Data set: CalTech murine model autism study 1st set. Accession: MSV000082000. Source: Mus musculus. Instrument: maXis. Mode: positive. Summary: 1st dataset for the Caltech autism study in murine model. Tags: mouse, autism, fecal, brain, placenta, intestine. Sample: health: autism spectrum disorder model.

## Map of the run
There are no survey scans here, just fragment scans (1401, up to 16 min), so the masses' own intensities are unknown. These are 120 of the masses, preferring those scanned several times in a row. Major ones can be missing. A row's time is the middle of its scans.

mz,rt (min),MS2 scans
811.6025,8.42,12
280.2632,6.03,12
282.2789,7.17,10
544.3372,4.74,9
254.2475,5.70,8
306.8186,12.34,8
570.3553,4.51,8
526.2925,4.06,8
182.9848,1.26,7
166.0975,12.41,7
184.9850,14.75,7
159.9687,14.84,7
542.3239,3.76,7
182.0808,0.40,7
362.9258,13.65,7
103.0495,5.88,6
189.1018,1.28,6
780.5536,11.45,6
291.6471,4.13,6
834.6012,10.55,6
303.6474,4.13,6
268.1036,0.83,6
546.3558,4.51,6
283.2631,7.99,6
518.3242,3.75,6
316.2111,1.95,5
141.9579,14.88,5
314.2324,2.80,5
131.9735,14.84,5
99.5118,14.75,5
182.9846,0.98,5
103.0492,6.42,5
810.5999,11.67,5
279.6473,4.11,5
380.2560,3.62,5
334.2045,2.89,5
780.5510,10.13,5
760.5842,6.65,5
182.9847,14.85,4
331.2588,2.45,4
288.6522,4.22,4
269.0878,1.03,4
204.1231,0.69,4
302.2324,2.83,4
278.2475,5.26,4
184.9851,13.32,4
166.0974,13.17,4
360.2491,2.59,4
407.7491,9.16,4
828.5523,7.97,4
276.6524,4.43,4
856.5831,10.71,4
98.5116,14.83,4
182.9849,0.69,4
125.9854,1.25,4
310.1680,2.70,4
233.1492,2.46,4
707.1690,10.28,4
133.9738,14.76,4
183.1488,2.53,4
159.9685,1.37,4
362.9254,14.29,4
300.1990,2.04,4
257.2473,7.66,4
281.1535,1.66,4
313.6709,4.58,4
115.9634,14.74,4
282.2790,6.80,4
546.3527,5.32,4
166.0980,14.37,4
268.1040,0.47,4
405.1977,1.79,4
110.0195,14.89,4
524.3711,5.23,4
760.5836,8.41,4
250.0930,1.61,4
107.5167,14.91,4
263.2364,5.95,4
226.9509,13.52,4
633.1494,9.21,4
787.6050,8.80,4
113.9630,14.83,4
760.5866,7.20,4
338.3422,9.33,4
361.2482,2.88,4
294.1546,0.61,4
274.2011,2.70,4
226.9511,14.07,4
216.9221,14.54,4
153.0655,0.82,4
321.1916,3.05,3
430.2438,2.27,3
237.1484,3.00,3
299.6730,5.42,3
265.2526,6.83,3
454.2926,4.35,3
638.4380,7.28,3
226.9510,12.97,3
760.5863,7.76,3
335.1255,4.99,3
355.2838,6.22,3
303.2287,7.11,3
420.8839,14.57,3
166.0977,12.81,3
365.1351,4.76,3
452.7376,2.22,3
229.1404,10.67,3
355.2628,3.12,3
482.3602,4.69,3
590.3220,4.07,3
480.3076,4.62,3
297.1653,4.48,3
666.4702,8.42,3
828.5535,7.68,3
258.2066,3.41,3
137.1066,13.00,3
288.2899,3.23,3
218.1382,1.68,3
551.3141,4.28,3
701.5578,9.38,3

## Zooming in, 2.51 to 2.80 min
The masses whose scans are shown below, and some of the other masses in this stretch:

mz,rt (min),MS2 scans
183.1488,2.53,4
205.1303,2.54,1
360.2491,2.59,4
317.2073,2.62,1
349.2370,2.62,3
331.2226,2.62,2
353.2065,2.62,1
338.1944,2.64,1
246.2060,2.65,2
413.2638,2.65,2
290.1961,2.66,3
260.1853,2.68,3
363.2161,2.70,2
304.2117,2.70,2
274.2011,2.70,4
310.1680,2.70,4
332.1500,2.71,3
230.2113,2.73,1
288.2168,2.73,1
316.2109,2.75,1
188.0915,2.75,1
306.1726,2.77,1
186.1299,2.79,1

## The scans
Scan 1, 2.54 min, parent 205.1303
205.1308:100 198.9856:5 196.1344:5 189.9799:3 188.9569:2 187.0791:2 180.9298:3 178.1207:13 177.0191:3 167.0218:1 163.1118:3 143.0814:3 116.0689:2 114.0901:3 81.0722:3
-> The ion is C10H18N2NaO+. This ion alone may not settle the call.

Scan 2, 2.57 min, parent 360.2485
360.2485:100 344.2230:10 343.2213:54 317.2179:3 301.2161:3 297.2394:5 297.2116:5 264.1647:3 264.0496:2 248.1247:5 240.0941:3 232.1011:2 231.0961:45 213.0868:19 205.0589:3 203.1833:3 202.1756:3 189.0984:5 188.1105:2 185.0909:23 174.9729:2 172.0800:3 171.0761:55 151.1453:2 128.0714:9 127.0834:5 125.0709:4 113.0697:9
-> C17H34N3O5+; most likely C17H33N3O5 as [M+H]+. No structure assigned. Class: Carboxylic acids and derivatives.
Peaks: m/z 113.0697 C5H9N2O+; m/z 125.0709 C6H9N2O+; m/z 171.0761 C7H11N2O3+; m/z 185.0909 C8H13N2O3+; m/z 231.0961 C9H15N2O5+; m/z 248.1247 C9H18N3O5+; m/z 343.2213 C17H31N2O5+; m/z 360.2485 precursor

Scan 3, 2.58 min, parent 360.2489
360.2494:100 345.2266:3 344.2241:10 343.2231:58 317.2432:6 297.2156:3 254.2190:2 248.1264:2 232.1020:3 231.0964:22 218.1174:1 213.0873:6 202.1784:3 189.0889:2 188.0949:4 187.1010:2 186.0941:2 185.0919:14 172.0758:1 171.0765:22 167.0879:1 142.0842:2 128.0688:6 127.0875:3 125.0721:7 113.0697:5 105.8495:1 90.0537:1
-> C17H34N3O5+; most likely C17H33N3O5 as [M+H]+. No structure assigned. Class: Carboxylic acids and derivatives.
Peaks: m/z 113.0697 C5H9N2O+; m/z 128.0688 C6H10NO2+; m/z 171.0765 C7H11N2O3+; m/z 185.0919 C8H13N2O3+; m/z 202.1784 C11H24NO2+; m/z 231.0964 C9H15N2O5+; m/z 297.2156 C16H29N2O3+; m/z 317.2432 C16H33N2O4+; m/z 343.2231 C17H31N2O5+; m/z 360.2494 precursor

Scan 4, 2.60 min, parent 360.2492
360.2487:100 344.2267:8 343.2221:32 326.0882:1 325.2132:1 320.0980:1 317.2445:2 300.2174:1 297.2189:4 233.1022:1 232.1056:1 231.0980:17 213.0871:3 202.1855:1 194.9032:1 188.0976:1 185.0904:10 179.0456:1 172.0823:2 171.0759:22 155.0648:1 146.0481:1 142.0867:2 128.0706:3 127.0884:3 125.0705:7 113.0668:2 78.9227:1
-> C17H34N3O5+; most likely C17H33N3O5 as [M+H]+. No structure assigned. Class: Carboxylic acids and derivatives.
Peaks: m/z 125.0705 C6H9N2O+; m/z 128.0706 C6H10NO2+; m/z 142.0867 C7H12NO2+; m/z 171.0759 C7H11N2O3+; m/z 185.0904 C8H13N2O3+; m/z 231.0980 C9H15N2O5+; m/z 300.2174 C16H30NO4+; m/z 343.2221 C17H31N2O5+; m/z 360.2487 precursor

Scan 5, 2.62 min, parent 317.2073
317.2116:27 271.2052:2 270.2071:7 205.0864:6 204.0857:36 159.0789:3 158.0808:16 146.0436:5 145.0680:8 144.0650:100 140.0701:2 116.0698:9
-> Formula C15H28N2O5 ([M+H]+), rings plus double bonds: 3. No structure assigned.
Peaks: m/z 116.0698 C5H10NO2+; m/z 144.0650 C6H10NO3+; m/z 146.0436 C5H8NO4+; m/z 158.0808 C7H12NO3+; m/z 204.0857 C8H14NO5+

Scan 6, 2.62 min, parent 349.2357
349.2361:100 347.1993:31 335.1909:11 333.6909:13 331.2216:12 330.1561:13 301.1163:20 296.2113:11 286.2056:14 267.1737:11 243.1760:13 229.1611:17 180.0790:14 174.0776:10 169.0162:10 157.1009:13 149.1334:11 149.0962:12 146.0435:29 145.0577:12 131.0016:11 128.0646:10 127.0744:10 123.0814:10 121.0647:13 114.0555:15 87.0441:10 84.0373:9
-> Tentative composition C21H33O4+.

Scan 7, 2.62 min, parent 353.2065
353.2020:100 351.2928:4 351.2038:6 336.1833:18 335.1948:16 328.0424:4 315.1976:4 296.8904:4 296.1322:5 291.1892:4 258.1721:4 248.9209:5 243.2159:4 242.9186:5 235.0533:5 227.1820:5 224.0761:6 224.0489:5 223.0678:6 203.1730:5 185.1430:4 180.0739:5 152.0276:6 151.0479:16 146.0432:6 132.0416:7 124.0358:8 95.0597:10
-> Tentative composition C16H30N2NaO5+. This ion alone may not settle the call.

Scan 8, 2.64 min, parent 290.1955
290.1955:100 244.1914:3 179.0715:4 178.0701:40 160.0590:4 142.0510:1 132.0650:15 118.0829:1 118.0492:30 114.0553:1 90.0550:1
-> C14H28NO5+; most likely C14H27NO5 as [M+H]+. No structure assigned. Class: Carboxylic acids and derivatives.
Peaks: m/z 118.0492 C4H8NO3+; m/z 132.0650 C5H10NO3+; m/z 160.0590 C6H10NO4+; m/z 178.0701 C6H12NO5+; m/z 244.1914 C13H26NO3+; m/z 290.1955 precursor

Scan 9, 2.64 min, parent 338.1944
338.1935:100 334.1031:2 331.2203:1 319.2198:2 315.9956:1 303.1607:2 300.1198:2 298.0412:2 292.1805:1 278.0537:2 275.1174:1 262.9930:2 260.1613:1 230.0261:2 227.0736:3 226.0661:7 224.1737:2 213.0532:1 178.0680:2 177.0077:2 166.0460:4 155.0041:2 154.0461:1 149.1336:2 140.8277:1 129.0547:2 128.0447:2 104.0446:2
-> Tentative composition C16H29NNaO5+. This ion alone may not settle the call.

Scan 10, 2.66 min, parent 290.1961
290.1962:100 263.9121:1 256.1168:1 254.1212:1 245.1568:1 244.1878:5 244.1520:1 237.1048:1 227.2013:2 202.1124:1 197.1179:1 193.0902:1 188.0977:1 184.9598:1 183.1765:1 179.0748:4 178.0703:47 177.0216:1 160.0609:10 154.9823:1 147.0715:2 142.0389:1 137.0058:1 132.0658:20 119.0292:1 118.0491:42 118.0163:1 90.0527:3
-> C14H28NO5+; most likely C14H27NO5 as [M+H]+. No structure assigned. Class: Carboxylic acids and derivatives.
Peaks: m/z 118.0491 C4H8NO3+; m/z 132.0658 C5H10NO3+; m/z 160.0609 C6H10NO4+; m/z 178.0703 C6H12NO5+; m/z 244.1878 C13H26NO3+; m/z 290.1962 precursor

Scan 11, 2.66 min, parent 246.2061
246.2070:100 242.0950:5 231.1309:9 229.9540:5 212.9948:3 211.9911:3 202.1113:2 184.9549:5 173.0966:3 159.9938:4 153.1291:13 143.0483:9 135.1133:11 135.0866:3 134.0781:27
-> Tentative composition C13H28NO3+. A better scan would help confirm this.

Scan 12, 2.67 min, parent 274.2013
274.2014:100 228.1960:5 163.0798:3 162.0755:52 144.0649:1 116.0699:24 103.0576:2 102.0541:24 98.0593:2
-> Level 3: related to the [M+H]+ ion of aminoadipic-acid-C10:0, CCCCCCCCCC(=O)NC(CCCC(=O)O)C(=O)O, with -C2H2O (-42.0106 Da). So [M+H]+ of C14H27NO4. The link is tentative.
Peaks: m/z 98.0593 C5H8NO+; m/z 102.0541 C4H8NO2+; m/z 116.0699 C5H10NO2+; m/z 144.0649 C6H10NO3+; m/z 162.0755 C6H12NO4+; m/z 228.1960 C13H26NO2+; m/z 274.2014 precursor

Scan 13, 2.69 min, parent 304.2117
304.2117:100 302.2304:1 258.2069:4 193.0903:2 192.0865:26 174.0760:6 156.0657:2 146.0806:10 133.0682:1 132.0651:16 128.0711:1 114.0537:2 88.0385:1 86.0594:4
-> C15H30NO5+; most likely C15H29NO5 as [M+H]+. No structure assigned. Class: Carboxylic acids and derivatives.
Peaks: m/z 86.0594 C4H8NO+; m/z 114.0537 C5H8NO2+; m/z 132.0651 C5H10NO3+; m/z 146.0806 C6H12NO3+; m/z 156.0657 C7H10NO3+; m/z 174.0760 C7H12NO4+; m/z 192.0865 C7H14NO5+; m/z 258.2069 C14H28NO3+; m/z 304.2117 precursor

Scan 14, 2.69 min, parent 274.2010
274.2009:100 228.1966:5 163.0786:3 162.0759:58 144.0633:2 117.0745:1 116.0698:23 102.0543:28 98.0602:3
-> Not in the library, but it fragments like aminoadipic-acid-C10:0 (CCCCCCCCCC(=O)NC(CCCC(=O)O)C(=O)O) offset by -42.0106 = -C2H2O. Formula C14H27NO4, [M+H]+. Treat the relationship as a lead only.
Peaks: m/z 98.0602 C5H8NO+; m/z 102.0543 C4H8NO2+; m/z 116.0698 C5H10NO2+; m/z 162.0759 C6H12NO4+; m/z 274.2009 precursor

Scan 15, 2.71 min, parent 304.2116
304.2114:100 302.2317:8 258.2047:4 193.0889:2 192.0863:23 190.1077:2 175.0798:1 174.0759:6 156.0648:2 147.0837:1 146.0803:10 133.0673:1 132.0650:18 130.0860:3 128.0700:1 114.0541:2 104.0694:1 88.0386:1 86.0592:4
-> C15H30NO5+; most likely C15H29NO5 as [M+H]+. No structure assigned. Class: Carboxylic acids and derivatives.
Peaks: m/z 86.0592 C4H8NO+; m/z 114.0541 C5H8NO2+; m/z 128.0700 C6H10NO2+; m/z 130.0860 C6H12NO2+; m/z 132.0650 C5H10NO3+; m/z 146.0803 C6H12NO3+; m/z 156.0648 C7H10NO3+; m/z 174.0759 C7H12NO4+; m/z 190.1077 C8H16NO4+; m/z 192.0863 C7H14NO5+; m/z 258.2047 C14H28NO3+; m/z 304.2114 precursor

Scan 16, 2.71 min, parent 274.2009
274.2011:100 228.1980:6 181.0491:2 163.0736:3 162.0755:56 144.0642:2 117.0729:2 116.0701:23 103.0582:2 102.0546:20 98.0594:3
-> C14H28NO4+; most likely C14H27NO4 as [M+H]+. No structure assigned. Class: Carboxylic acids and derivatives.
Peaks: m/z 98.0594 C5H8NO+; m/z 102.0546 C4H8NO2+; m/z 116.0701 C5H10NO2+; m/z 162.0755 C6H12NO4+; m/z 274.2011 precursor

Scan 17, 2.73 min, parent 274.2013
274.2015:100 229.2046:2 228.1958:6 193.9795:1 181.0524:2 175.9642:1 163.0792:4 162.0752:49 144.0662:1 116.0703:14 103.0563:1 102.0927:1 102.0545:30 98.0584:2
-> C14H28NO4+; most likely C14H27NO4 as [M+H]+. No structure assigned.
Peaks: m/z 102.0545 C4H8NO2+; m/z 116.0703 C5H10NO2+; m/z 162.0752 C6H12NO4+; m/z 228.1958 C13H26NO2+; m/z 274.2015 precursor

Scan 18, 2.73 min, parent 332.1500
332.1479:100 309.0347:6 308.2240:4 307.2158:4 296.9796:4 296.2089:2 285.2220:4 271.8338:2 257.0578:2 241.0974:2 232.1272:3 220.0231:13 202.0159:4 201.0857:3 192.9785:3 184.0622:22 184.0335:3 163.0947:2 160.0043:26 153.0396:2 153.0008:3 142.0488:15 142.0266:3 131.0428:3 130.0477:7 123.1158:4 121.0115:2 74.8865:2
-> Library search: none. No formula scored well. Small ions: 142.0488 C6H8NO3+, 123.1158 C9H15+.

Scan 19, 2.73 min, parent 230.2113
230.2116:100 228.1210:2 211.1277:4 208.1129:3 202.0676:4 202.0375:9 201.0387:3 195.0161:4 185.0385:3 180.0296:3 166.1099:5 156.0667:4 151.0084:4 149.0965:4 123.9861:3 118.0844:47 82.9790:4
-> Tentative composition C13H28NO2+.

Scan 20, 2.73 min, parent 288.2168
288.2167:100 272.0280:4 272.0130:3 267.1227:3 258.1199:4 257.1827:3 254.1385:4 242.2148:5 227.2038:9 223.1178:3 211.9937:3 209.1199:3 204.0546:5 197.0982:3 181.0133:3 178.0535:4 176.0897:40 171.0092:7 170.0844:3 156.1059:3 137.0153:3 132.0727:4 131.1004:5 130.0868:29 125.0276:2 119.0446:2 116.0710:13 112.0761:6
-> The ion is C15H30NO4+. Class: Carboxylic acids and derivatives.
Peaks: m/z 112.0761 C6H10NO+; m/z 116.0710 C5H10NO2+; m/z 130.0868 C6H12NO2+; m/z 176.0897 C7H14NO4+; m/z 288.2167 precursor

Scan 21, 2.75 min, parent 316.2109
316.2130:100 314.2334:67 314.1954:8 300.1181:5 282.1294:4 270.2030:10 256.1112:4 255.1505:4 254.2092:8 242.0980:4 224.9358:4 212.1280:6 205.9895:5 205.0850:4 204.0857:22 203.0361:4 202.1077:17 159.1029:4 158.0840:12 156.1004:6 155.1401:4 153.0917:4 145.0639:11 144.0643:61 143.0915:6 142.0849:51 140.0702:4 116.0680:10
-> C16H30NO5+; most likely C16H29NO5 as [M+H]+. No structure assigned.
Peaks: m/z 140.0702 C7H10NO2+; m/z 142.0849 C7H12NO2+; m/z 144.0643 C6H10NO3+; m/z 145.0639 C10H9O+; m/z 156.1004 C8H14NO2+; m/z 202.1077 C9H16NO4+; m/z 204.0857 C8H14NO5+; m/z 212.1280 C11H18NO3+; m/z 254.2092 C15H28NO2+; m/z 316.2130 precursor

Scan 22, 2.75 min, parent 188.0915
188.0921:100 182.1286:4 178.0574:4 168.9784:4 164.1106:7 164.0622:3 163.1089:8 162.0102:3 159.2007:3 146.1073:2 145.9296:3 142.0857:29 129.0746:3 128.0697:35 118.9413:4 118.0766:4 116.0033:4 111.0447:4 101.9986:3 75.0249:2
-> C8H14NO4+; most likely C8H13NO4 as [M+H]+. No structure assigned.
Peaks: m/z 111.0447 C6H7O2+; m/z 128.0697 C6H10NO2+; m/z 142.0857 C7H12NO2+; m/z 188.0921 precursor

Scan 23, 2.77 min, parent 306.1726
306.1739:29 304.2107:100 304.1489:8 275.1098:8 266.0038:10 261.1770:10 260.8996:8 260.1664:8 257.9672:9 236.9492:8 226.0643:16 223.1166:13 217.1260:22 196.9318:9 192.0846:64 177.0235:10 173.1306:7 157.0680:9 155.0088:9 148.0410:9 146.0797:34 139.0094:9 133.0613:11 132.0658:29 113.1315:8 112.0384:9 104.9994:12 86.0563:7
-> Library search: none. No formula scored well. Small ions: 146.0797 C6H12NO3+, 113.1315 C8H17+.

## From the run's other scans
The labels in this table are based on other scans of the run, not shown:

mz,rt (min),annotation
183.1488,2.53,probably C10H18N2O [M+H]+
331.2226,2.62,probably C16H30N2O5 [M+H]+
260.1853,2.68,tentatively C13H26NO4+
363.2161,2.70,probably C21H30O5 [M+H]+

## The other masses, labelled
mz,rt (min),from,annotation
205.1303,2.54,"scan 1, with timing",probably [M+Na]+ of the molecule that gives 183.1488 (C10H18N2O)
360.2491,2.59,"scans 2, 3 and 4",probably C17H33N3O5 [M+H]+
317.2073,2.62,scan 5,probably C15H28N2O5 [M+H]+
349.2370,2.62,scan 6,tentatively C21H33O4+
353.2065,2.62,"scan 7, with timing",probably [M+Na]+ of the molecule that gives 331.2226 (C16H30N2O5)
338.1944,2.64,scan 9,tentatively C16H29NNaO5+
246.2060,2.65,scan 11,tentatively C13H28NO3+
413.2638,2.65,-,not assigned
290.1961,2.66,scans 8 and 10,probably C14H27NO5 [M+H]+
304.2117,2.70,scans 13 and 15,probably C15H29NO5 [M+H]+
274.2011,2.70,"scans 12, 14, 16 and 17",probably C14H27NO4 [M+H]+
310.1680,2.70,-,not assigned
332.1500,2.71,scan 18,not assigned
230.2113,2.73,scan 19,tentatively C13H28NO2+
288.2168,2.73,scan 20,C15H30NO4+
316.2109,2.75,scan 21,probably C16H29NO5 [M+H]+
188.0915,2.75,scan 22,probably C8H13NO4 [M+H]+
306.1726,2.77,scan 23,not assigned
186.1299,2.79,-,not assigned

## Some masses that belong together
- At 2.53 min, 2 masses probably come from one molecule, C10H18N2O: 183.1488 [M+H]+ and 205.1303 [M+Na]+.
- At 2.62 min, 2 masses probably come from one molecule, C16H30N2O5: 331.2226 [M+H]+ and 353.2065 [M+Na]+.